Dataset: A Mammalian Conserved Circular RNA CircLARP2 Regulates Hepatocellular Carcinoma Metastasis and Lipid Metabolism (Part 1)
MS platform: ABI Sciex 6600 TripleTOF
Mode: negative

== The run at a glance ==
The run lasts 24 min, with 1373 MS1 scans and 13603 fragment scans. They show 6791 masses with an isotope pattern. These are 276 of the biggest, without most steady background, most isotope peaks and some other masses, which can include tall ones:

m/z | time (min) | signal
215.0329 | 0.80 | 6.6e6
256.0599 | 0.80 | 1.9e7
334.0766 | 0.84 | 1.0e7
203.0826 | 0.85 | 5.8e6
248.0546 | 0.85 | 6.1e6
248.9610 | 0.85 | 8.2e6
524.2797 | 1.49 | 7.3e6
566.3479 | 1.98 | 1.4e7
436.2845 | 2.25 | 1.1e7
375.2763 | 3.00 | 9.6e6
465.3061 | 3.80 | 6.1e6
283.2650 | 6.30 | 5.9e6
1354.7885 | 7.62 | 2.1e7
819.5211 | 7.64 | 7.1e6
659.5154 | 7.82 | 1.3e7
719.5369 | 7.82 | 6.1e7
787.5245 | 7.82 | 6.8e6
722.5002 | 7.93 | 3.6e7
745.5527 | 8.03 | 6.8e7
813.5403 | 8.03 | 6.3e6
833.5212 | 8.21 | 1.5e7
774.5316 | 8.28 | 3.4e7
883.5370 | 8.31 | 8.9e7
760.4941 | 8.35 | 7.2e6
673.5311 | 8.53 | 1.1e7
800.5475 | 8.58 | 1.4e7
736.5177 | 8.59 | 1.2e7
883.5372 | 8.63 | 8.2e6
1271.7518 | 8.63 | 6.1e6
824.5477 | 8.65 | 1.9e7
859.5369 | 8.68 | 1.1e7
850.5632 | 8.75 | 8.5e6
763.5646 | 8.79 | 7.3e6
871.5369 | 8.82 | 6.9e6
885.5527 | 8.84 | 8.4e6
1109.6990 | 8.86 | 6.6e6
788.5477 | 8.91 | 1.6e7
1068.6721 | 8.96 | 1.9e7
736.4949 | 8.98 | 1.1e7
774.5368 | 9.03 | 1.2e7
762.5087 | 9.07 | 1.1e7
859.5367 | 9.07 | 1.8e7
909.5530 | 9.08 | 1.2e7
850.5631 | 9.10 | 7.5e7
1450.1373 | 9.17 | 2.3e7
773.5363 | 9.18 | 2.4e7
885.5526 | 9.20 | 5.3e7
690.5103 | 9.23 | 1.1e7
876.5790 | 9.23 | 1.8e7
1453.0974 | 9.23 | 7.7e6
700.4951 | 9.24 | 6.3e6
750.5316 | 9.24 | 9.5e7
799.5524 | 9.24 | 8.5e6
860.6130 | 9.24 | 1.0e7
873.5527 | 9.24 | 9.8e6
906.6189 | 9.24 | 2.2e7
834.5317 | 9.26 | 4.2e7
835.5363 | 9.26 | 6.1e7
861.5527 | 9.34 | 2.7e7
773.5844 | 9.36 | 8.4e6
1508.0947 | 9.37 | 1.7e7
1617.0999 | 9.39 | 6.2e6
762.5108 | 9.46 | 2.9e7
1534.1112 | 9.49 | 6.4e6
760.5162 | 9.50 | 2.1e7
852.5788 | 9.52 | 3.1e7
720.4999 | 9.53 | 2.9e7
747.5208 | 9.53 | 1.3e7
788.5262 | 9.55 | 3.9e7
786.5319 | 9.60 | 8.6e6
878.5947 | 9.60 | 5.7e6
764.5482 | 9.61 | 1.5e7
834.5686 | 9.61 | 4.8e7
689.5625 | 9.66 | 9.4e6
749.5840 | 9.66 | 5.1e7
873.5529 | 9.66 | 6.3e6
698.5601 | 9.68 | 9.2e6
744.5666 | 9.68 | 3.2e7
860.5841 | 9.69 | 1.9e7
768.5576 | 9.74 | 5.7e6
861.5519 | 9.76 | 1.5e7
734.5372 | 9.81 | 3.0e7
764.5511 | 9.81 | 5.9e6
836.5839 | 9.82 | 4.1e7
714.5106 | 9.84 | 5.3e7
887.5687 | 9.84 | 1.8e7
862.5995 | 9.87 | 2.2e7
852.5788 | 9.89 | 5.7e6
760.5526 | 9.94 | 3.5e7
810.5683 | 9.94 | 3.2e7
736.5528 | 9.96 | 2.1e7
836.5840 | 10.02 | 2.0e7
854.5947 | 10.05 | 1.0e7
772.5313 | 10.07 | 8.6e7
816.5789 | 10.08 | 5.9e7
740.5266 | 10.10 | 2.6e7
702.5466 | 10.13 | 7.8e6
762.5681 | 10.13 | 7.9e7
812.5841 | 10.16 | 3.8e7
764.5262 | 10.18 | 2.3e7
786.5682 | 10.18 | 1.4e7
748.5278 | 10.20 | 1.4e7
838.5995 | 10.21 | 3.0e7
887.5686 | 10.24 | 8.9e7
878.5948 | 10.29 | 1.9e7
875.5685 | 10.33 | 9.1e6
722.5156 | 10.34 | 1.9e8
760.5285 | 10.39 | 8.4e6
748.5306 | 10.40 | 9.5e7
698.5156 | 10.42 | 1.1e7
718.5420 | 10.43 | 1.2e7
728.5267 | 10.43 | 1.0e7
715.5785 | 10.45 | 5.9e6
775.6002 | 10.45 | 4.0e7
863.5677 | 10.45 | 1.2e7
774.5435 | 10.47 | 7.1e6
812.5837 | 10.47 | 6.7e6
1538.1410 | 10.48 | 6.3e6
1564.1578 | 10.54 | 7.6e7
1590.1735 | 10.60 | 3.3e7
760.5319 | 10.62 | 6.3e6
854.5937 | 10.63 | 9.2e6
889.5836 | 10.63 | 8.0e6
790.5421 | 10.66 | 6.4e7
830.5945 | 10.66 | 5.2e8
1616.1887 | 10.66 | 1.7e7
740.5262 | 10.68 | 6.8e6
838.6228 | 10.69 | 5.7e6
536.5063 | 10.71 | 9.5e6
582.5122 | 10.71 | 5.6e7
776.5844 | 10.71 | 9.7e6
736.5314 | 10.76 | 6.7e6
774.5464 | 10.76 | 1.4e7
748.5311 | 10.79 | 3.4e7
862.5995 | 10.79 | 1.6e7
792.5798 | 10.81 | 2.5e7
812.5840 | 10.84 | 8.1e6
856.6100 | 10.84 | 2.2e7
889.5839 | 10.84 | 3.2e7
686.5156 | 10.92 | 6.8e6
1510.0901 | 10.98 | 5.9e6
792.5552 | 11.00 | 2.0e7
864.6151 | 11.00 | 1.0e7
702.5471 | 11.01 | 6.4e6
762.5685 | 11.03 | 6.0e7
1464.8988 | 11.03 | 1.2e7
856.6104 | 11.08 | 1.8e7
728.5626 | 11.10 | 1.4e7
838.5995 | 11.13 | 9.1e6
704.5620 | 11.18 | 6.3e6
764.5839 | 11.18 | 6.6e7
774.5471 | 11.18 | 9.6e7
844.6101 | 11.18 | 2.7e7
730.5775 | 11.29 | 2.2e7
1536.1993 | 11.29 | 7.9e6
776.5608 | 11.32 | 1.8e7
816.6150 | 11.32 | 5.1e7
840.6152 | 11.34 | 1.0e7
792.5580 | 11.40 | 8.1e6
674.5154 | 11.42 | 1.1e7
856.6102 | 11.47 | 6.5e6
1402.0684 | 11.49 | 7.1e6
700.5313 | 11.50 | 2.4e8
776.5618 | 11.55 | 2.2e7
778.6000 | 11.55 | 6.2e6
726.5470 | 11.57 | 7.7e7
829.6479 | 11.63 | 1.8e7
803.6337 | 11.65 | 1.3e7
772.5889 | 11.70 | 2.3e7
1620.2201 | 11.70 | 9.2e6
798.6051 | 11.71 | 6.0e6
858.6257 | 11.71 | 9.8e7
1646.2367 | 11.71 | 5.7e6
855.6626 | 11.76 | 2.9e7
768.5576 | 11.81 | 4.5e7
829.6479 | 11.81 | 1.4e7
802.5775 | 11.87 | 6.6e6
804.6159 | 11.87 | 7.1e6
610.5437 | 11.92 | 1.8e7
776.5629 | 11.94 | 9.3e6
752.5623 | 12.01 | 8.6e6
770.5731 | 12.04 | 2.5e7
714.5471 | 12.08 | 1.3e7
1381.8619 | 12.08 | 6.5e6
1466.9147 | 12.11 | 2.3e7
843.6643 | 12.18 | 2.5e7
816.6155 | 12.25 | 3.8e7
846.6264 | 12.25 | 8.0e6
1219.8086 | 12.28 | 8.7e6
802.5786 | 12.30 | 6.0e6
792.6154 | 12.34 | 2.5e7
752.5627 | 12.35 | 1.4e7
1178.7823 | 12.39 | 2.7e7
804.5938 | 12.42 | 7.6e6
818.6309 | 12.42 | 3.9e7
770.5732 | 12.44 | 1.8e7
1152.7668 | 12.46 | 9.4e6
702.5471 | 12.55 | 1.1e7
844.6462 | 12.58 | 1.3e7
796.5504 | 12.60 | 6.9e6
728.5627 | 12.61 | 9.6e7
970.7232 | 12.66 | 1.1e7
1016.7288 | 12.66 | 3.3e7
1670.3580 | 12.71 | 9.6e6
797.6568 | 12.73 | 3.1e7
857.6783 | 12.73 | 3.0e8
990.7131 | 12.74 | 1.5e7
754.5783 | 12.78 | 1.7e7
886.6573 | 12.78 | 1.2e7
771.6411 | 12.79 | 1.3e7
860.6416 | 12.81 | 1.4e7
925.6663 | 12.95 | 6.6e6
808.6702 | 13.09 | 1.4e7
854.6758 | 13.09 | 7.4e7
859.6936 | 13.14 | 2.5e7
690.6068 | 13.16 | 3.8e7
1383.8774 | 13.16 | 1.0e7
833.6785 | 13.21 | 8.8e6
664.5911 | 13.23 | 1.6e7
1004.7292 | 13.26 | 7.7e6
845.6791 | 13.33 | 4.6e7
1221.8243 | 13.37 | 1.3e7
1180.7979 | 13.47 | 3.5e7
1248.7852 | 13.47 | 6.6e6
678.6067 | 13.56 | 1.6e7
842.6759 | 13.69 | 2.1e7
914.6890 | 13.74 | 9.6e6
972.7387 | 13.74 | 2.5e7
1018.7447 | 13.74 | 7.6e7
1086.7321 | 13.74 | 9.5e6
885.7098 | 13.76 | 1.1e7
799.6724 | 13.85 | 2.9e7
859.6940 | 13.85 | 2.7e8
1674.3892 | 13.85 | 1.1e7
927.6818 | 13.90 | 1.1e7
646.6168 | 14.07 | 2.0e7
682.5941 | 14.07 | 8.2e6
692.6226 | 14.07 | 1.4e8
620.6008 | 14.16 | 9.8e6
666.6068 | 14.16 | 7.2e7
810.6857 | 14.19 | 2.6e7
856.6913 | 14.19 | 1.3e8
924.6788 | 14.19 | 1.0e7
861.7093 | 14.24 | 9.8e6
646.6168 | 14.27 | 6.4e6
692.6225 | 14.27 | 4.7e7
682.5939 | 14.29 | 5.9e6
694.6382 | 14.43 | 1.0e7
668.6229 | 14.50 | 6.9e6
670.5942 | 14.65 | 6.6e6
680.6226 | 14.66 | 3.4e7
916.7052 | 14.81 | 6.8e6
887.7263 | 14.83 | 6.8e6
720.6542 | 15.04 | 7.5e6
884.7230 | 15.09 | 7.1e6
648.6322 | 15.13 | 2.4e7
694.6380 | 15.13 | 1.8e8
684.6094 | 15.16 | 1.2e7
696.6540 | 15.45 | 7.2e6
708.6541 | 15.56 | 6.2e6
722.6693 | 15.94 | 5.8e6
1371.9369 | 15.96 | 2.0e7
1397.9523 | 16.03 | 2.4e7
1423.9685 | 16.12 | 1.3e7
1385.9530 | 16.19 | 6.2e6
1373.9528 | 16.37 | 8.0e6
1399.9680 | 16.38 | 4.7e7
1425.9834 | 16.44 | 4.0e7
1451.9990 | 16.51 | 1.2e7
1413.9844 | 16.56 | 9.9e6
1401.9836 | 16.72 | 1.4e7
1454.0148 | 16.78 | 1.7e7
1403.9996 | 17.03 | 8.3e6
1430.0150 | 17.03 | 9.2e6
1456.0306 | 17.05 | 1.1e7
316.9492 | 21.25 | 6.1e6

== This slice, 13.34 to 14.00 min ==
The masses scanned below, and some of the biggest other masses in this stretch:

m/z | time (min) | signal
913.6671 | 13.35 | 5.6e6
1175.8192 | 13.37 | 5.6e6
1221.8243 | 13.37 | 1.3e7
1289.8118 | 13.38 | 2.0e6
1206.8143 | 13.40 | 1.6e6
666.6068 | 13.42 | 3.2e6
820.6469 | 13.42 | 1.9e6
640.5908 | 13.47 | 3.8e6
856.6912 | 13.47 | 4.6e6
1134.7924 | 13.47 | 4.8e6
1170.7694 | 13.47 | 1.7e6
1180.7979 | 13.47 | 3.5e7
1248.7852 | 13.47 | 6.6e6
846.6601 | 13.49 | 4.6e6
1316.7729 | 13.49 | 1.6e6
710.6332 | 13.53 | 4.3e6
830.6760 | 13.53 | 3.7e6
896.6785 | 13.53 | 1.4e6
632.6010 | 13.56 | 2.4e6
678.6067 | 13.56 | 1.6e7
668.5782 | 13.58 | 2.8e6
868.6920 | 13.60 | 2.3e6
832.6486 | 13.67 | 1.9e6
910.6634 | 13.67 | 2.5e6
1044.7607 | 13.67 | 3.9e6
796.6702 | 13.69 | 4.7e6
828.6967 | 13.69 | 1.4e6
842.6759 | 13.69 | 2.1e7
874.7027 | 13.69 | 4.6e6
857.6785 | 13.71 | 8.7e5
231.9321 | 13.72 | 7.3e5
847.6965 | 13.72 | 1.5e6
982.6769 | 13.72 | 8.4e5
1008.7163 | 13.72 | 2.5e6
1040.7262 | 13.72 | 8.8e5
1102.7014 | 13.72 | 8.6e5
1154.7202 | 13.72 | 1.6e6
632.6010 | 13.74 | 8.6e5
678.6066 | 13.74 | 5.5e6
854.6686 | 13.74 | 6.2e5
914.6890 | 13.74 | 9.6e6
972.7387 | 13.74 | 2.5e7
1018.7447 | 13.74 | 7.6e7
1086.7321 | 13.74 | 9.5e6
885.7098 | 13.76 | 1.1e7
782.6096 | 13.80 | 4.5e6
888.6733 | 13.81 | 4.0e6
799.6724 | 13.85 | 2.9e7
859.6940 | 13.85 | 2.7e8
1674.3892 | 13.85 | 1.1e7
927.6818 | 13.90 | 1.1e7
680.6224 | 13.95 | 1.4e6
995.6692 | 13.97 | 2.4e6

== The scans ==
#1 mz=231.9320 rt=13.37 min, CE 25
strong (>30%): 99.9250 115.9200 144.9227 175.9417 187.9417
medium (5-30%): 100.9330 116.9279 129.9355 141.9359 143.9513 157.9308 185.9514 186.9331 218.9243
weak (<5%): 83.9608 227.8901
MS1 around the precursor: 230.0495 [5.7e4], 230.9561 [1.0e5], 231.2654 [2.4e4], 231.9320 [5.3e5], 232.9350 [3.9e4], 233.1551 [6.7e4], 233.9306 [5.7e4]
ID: Reads as inorganic or metal-containing ion.

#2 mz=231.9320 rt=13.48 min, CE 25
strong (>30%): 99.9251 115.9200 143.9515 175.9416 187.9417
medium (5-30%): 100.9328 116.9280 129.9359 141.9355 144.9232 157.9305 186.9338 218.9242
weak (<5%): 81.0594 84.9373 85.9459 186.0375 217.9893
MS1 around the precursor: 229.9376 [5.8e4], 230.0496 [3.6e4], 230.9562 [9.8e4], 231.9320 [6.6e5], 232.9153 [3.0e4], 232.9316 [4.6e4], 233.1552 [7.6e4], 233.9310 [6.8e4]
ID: Reads as inorganic or metal-containing ion.

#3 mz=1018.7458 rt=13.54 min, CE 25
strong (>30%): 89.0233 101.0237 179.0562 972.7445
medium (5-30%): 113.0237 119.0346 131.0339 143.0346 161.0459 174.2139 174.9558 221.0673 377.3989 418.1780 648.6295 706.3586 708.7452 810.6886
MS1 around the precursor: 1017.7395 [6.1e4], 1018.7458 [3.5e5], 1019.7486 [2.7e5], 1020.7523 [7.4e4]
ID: Ion formula C55H104NO15-; adduct and structure open.

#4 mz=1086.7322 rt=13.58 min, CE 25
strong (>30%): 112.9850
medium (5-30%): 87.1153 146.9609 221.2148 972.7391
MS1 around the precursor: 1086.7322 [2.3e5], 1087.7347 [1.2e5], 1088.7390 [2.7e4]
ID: Comes out with scan 3, and together they fit one molecule, C54H103NO13, as [M+HCOO]- there and [M+HCOO+HCOONa]- here. That would make the ion C56H105NNaO17-.
Fragment ions: 112.9850: C2H2NaO4-; 972.7391: C54H102NO13-

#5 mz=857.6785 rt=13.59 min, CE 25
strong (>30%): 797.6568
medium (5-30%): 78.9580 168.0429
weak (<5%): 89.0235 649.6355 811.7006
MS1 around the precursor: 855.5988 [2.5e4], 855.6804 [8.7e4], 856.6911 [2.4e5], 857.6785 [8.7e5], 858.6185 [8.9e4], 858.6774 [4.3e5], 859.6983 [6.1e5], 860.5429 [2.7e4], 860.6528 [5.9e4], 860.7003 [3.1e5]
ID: SM 42:2;O2, C47H93N2O6P, [M+HCOO]-; sphingomyelin by its class-specific fragments.
Fragment ions: 168.0429: C4H11NO4P-; 797.6568: C46H90N2O6P- (loss of C2H4O2)

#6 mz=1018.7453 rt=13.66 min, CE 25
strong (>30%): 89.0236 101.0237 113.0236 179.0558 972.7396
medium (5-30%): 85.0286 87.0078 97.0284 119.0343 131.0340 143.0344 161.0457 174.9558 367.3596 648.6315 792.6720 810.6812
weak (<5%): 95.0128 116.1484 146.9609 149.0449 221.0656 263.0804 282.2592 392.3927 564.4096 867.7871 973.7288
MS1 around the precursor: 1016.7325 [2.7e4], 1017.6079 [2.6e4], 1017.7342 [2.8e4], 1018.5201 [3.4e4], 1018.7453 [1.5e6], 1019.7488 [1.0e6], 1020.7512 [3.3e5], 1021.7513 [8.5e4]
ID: Ion formula C55H104NO15-; adduct and structure open. Likely class: Sphingolipids.
Fragment ions: 143.0344: C6H7O4-; 161.0457: C6H9O5-; 179.0558: C6H11O6-; 367.3596: C24H47O2-; 648.6315: C42H82NO3-; 972.7396: C54H102NO13- (loss of CH2O2)

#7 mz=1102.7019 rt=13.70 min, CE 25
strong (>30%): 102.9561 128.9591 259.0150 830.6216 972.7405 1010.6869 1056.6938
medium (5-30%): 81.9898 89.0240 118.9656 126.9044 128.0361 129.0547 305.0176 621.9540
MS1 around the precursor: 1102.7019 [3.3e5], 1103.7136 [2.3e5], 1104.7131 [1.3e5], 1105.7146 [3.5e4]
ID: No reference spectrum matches. No formula scored well. Precursor loses CH2O2 to 1056.6938.

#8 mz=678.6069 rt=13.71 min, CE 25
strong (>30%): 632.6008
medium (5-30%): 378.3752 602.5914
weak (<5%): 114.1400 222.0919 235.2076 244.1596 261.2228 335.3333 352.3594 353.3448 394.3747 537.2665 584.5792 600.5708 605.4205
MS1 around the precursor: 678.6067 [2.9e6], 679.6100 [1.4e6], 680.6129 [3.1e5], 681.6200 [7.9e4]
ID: Ion formula C42H80NO5-; adduct and structure open.
Fragment ions: 235.2076: C16H27O-; 261.2228: C18H29O-; 378.3752: C25H48NO-; 602.5914: C40H76NO2- (loss of C2H4O3); 632.6008: C41H78NO3- (loss of CH2O2)

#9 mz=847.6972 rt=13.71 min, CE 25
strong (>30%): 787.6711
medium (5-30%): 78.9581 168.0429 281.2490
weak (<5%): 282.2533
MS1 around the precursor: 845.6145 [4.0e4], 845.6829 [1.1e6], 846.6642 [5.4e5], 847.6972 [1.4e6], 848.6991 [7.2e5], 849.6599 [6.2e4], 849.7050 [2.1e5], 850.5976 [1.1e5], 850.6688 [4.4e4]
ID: sphingomyelin; SM 41:0;O2; C46H95N2O6P; [M+HCOO]-. Sum composition; the individual chains are not resolved.
Fragment ions: 168.0429: C4H11NO4P-; 281.2490: C18H33O2-; 787.6711: C45H92N2O6P- (loss of C2H4O2)

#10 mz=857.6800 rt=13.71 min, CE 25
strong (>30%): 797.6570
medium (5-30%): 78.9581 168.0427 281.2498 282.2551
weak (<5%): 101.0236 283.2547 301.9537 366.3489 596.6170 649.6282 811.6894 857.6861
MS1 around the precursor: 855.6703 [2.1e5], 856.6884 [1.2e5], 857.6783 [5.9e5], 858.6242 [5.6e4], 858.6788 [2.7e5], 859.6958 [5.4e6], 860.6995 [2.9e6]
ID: Lipid: SM 42:2;O2 (C47H93N2O6P, [M+HCOO]-). Sum composition; the individual chains are not resolved.
Fragment ions: 168.0427: C4H11NO4P-; 281.2498: C18H33O2-; 649.6282: C41H81N2O3-; 797.6570: C46H90N2O6P- (loss of C2H4O2); 857.6861: C48H94N2O8P- (precursor)

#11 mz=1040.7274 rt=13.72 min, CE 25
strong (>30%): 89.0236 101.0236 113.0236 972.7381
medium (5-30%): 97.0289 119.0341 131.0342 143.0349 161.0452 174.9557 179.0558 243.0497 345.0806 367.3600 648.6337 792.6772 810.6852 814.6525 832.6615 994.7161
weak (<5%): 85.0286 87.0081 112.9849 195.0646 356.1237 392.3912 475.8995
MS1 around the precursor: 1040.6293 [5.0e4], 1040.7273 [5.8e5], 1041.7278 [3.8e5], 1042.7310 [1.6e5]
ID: Appears at about the same time as scan 3, and together they fit one molecule, C54H103NO13, as [M+HCOO]- there and [M-H+HCOONa]- here. That would make the ion C55H103NNaO15-.
Fragment ions: 97.0289: C5H5O2-; 143.0349: C6H7O4-; 161.0452: C6H9O5-; 179.0558: C6H11O6-; 243.0497: C8H12NaO7-; 367.3600: C24H47O2-; 648.6337: C42H82NO3-; 810.6852: C48H92NO8-

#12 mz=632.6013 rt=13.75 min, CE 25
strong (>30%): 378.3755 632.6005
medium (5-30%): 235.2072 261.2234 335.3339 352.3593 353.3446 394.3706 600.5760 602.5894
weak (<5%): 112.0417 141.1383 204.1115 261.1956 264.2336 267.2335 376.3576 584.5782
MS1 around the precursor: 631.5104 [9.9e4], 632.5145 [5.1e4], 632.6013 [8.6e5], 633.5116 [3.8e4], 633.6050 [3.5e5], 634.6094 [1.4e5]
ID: Appears at about the same time as scan 8, whose fragments include this mass, so it may be a piece formed before the scan. From this scan alone: Ion formula C41H78NO3-; adduct and structure open. Likely class: Fatty Acyls.
Fragment ions: 235.2072: C16H27O-; 261.2234: C18H29O-; 264.2336: C17H30NO-; 267.2335: C17H31O2-; 352.3593: C23H46NO-; 378.3755: C25H48NO-; 394.3706: C25H48NO2-; 584.5782: C40H74NO- (loss of CH4O2); 602.5894: C40H76NO2- (loss of CH2O); 632.6005: C41H78NO3- (precursor)

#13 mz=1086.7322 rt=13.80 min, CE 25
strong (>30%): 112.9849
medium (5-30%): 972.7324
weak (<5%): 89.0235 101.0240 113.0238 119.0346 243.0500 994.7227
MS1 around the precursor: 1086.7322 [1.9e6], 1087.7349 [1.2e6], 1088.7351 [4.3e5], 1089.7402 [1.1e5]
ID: This mass peaks at the same time as that of scan 3, and together they fit one molecule, C54H103NO13, as [M+HCOO]- there and [M+HCOO+HCOONa]- here. The ion is then C56H105NNaO17-.

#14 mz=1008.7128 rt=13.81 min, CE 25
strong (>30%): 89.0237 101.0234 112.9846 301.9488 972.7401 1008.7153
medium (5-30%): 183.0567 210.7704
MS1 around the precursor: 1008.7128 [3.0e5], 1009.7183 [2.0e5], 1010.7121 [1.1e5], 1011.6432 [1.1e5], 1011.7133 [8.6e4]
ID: This mass peaks at the same time as that of scan 3, and together they fit one molecule, C54H103NO13, as [M+HCOO]- there and [M+Cl]- here. Probably Hex2Cer 42:1;O2, C54H103NO13, as [M+Cl]-. This scan alone may not settle the call.
Fragment ions: 89.0237: C3H5O3-; 972.7401: C54H102NO13- (loss of HCl); 1008.7153: C54H103ClNO13- (precursor)

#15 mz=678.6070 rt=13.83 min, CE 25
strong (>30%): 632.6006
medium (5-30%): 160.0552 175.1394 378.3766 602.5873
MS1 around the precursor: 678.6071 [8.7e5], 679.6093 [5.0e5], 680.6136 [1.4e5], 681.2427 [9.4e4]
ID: Ion formula C42H80NO5-; adduct and structure open.
Fragment ions: 632.6006: C41H78NO3- (loss of CH2O2)

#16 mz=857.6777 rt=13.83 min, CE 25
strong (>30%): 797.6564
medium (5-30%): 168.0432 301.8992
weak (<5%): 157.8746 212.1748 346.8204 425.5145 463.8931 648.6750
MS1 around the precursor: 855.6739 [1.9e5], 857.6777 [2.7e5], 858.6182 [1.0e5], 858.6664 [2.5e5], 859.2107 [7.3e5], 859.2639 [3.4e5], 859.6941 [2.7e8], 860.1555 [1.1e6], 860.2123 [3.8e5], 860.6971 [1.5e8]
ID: [M+HCOO]- of SM 42:2;O2, C47H93N2O6P (rule-based lipid annotation). Sum composition; the individual chains are not resolved.
Fragment ions: 168.0432: C4H11NO4P-; 797.6564: C46H90N2O6P- (loss of C2H4O2)

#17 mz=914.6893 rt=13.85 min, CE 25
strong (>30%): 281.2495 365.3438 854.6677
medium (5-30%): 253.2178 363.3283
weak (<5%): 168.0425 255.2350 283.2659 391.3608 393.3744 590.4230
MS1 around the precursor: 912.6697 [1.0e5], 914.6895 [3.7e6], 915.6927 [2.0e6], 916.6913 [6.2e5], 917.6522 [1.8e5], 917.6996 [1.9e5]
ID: The fragments point to phosphatidylcholine: PC 18:1_24:1, C50H96NO8P, [M+HCOO]-.
Fragment ions: 253.2178: C16H29O2-; 281.2495: C18H33O2-; 363.3283: C24H43O2-; 365.3438: C24H45O2-; 393.3744: C26H49O2-; 854.6677: C49H93NO8P- (loss of C2H4O2)

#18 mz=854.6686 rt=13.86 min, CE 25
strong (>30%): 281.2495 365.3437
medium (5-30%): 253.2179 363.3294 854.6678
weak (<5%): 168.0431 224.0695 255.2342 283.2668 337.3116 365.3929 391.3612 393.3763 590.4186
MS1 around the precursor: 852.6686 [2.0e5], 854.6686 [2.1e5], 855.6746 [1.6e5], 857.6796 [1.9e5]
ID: Comes out with scan 17, whose fragments include this mass, so it may be a piece formed before the scan. Going by this scan only: Ion formula C49H93NO8P-; adduct and structure open. Likely class: Glycerophospholipids.
Fragment ions: 253.2179: C16H29O2-; 281.2495: C18H33O2-; 365.3437: C24H45O2-; 854.6678: C49H93NO8P- (precursor)

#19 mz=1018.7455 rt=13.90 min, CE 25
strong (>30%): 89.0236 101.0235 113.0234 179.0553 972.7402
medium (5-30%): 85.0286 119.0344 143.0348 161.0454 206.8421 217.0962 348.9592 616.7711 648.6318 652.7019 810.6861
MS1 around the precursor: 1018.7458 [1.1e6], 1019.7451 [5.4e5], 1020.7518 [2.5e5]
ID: Elutes with scan 14, and together they fit one molecule, C54H103NO13, as [M+Cl]- there and [M+HCOO]- here. So this ion is probably C55H104NO15-.

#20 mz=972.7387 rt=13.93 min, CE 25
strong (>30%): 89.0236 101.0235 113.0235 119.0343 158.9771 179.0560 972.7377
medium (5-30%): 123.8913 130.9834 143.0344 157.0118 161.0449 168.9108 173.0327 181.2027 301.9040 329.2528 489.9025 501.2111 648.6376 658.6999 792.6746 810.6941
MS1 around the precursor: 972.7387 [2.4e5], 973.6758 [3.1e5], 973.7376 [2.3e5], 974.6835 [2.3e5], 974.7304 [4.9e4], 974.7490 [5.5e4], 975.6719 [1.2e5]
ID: Appears at about the same time as scan 14, and together they fit one molecule, C54H103NO13, as [M+Cl]- there and [M-H]- here. The ion is then C54H102NO13-.

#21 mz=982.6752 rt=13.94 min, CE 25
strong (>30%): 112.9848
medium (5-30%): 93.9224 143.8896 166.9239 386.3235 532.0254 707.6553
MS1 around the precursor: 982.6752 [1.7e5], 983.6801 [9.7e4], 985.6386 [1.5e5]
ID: Appears at about the same time as scan 17, and together they fit one molecule, C50H96NO8P, as [M+HCOO]- there and [M+HCOO+HCOONa]- here. The ion is then C52H98NNaO12P-.

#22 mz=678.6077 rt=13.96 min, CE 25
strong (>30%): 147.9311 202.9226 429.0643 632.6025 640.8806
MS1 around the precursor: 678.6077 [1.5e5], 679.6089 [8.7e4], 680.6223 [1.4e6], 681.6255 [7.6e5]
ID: Reads as inorganic or metal-containing ion.

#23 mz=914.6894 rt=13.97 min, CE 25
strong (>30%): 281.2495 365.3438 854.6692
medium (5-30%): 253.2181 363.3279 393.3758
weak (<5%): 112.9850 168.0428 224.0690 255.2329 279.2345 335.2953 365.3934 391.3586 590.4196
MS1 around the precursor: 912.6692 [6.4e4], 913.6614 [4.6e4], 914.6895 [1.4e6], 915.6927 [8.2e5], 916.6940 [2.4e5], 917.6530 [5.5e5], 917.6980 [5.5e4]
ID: phosphatidylcholine; PC 18:1_24:1; C50H96NO8P; [M+HCOO]-.
Fragment ions: 253.2181: C16H29O2-; 279.2345: C18H31O2-; 281.2495: C18H33O2-; 363.3279: C24H43O2-; 365.3438: C24H45O2-; 393.3758: C26H49O2-; 854.6692: C49H93NO8P- (loss of C2H4O2)

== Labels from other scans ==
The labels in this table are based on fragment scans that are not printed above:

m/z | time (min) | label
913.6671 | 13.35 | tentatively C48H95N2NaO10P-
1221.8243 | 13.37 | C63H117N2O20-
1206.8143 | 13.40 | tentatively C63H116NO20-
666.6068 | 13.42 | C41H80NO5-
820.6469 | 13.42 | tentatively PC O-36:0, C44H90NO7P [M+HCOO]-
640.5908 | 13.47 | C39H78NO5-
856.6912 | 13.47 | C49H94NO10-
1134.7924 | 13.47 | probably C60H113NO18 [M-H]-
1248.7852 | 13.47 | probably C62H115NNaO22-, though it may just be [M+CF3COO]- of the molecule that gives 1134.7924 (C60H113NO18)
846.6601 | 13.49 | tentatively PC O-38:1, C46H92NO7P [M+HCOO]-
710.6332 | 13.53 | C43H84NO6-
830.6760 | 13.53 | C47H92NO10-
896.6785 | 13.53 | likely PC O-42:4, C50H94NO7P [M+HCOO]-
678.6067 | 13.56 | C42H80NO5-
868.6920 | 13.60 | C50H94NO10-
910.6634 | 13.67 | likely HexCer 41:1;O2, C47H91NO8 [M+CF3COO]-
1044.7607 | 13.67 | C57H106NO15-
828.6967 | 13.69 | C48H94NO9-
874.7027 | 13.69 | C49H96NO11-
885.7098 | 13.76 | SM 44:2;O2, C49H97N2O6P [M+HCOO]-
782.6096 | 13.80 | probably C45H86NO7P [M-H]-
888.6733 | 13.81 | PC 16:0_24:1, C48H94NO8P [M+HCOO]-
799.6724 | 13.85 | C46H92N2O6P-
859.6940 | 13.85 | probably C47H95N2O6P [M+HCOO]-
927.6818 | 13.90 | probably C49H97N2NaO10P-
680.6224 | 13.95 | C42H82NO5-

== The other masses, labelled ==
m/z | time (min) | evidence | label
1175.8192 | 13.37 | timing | probably [M-H]- of the molecule that gives 1221.8243 (C62H116N2O18)
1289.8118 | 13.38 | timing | probably [M+HCOO+HCOONa]- of the molecule that gives 1221.8243 (C62H116N2O18)
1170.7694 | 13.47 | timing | probably [M+Cl]- of the molecule that gives 1134.7924 (C60H113NO18)
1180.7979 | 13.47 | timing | probably [M+HCOO]- of the molecule that gives 1134.7924 (C60H113NO18)
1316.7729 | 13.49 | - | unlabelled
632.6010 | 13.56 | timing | probably [M-H]- of the molecule that gives 678.6067 (C41H79NO3)
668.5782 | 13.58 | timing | probably [M+Cl]- of the molecule that gives 678.6067 (C41H79NO3)
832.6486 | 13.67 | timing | probably [M+Cl]- of the molecule that gives 910.6634 (likely HexCer 41:1;O2)
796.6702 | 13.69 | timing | probably [M-H]- of the molecule that gives 910.6634 (likely HexCer 41:1;O2)
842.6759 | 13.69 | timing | probably [M+HCOO]- of the molecule that gives 910.6634 (likely HexCer 41:1;O2)
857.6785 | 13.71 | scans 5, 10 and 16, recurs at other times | SM 42:2;O2, C47H93N2O6P [M+HCOO]- (perhaps background, or a peak's tail)
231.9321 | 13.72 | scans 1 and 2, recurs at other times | probably an inorganic or metal-containing ion (perhaps background, or a peak's tail)
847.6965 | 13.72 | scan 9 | SM 41:0;O2, C46H95N2O6P [M+HCOO]-
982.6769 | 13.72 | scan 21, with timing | probably [M+HCOO+HCOONa]- of the molecule that gives 914.6890 (PC 18:1_24:1)
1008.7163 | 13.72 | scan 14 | likely Hex2Cer 42:1;O2, C54H103NO13 [M+Cl]-
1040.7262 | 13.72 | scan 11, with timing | probably [M-H+HCOONa]- of the molecule that gives 1008.7163 (likely Hex2Cer 42:1;O2)
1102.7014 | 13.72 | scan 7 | unlabelled
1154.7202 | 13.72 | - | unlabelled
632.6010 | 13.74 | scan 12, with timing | C41H78NO3-, probably an in-source fragment of the molecule that gives 678.6066 (C42H80NO5-)
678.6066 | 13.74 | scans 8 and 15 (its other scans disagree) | C42H80NO5-
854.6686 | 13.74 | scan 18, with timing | C49H93NO8P-, probably an in-source fragment of the molecule that gives 914.6890 (PC 18:1_24:1)
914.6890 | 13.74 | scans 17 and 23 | PC 18:1_24:1, C50H96NO8P [M+HCOO]-
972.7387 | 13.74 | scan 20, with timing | probably [M-H]- of the molecule that gives 1008.7163 (likely Hex2Cer 42:1;O2)
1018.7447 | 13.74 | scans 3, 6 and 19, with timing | probably [M+HCOO]- of the molecule that gives 1008.7163 (likely Hex2Cer 42:1;O2)
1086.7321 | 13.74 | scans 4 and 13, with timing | probably C56H105NNaO17-, though it may just be [M+CF3COO]- of the molecule that gives 1008.7163 (likely Hex2Cer 42:1;O2)
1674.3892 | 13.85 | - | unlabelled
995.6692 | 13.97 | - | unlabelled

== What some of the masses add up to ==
- At 13.37 min, 3 masses probably come from one molecule, C62H116N2O18: 1221.8243 [M+HCOO]-, 1175.8192 [M-H]- and 1289.8118 [M+HCOO+HCOONa]-.
- At 13.47 min, 3 masses probably come from one molecule, C60H113NO18: 1134.7924 [M-H]-, 1180.7979 [M+HCOO]- and 1170.7694 [M+Cl]-.
- At 13.56 min, 3 masses probably come from one molecule, C41H79NO3: 678.6067 [M+HCOO]-, 632.6010 [M-H]- and 668.5782 [M+Cl]-.
- At 13.67 min, 4 masses probably come from one molecule, likely HexCer 41:1;O2 (C47H91NO8): 910.6634 [M+CF3COO]-, 796.6702 [M-H]-, 842.6759 [M+HCOO]- and 832.6486 [M+Cl]-.
- At 13.72 min, 4 masses probably come from one molecule, likely Hex2Cer 42:1;O2 (C54H103NO13): 1008.7163 [M+Cl]-, 972.7387 [M-H]-, 1018.7447 [M+HCOO]- and 1040.7262 [M-H+HCOONa]-.
- At 13.74 min, 3 masses probably come from one molecule, PC 18:1_24:1 (C50H96NO8P): 914.6890 [M+HCOO]-, 982.6769 [M+HCOO+HCOONa]- and 854.6686 fragment.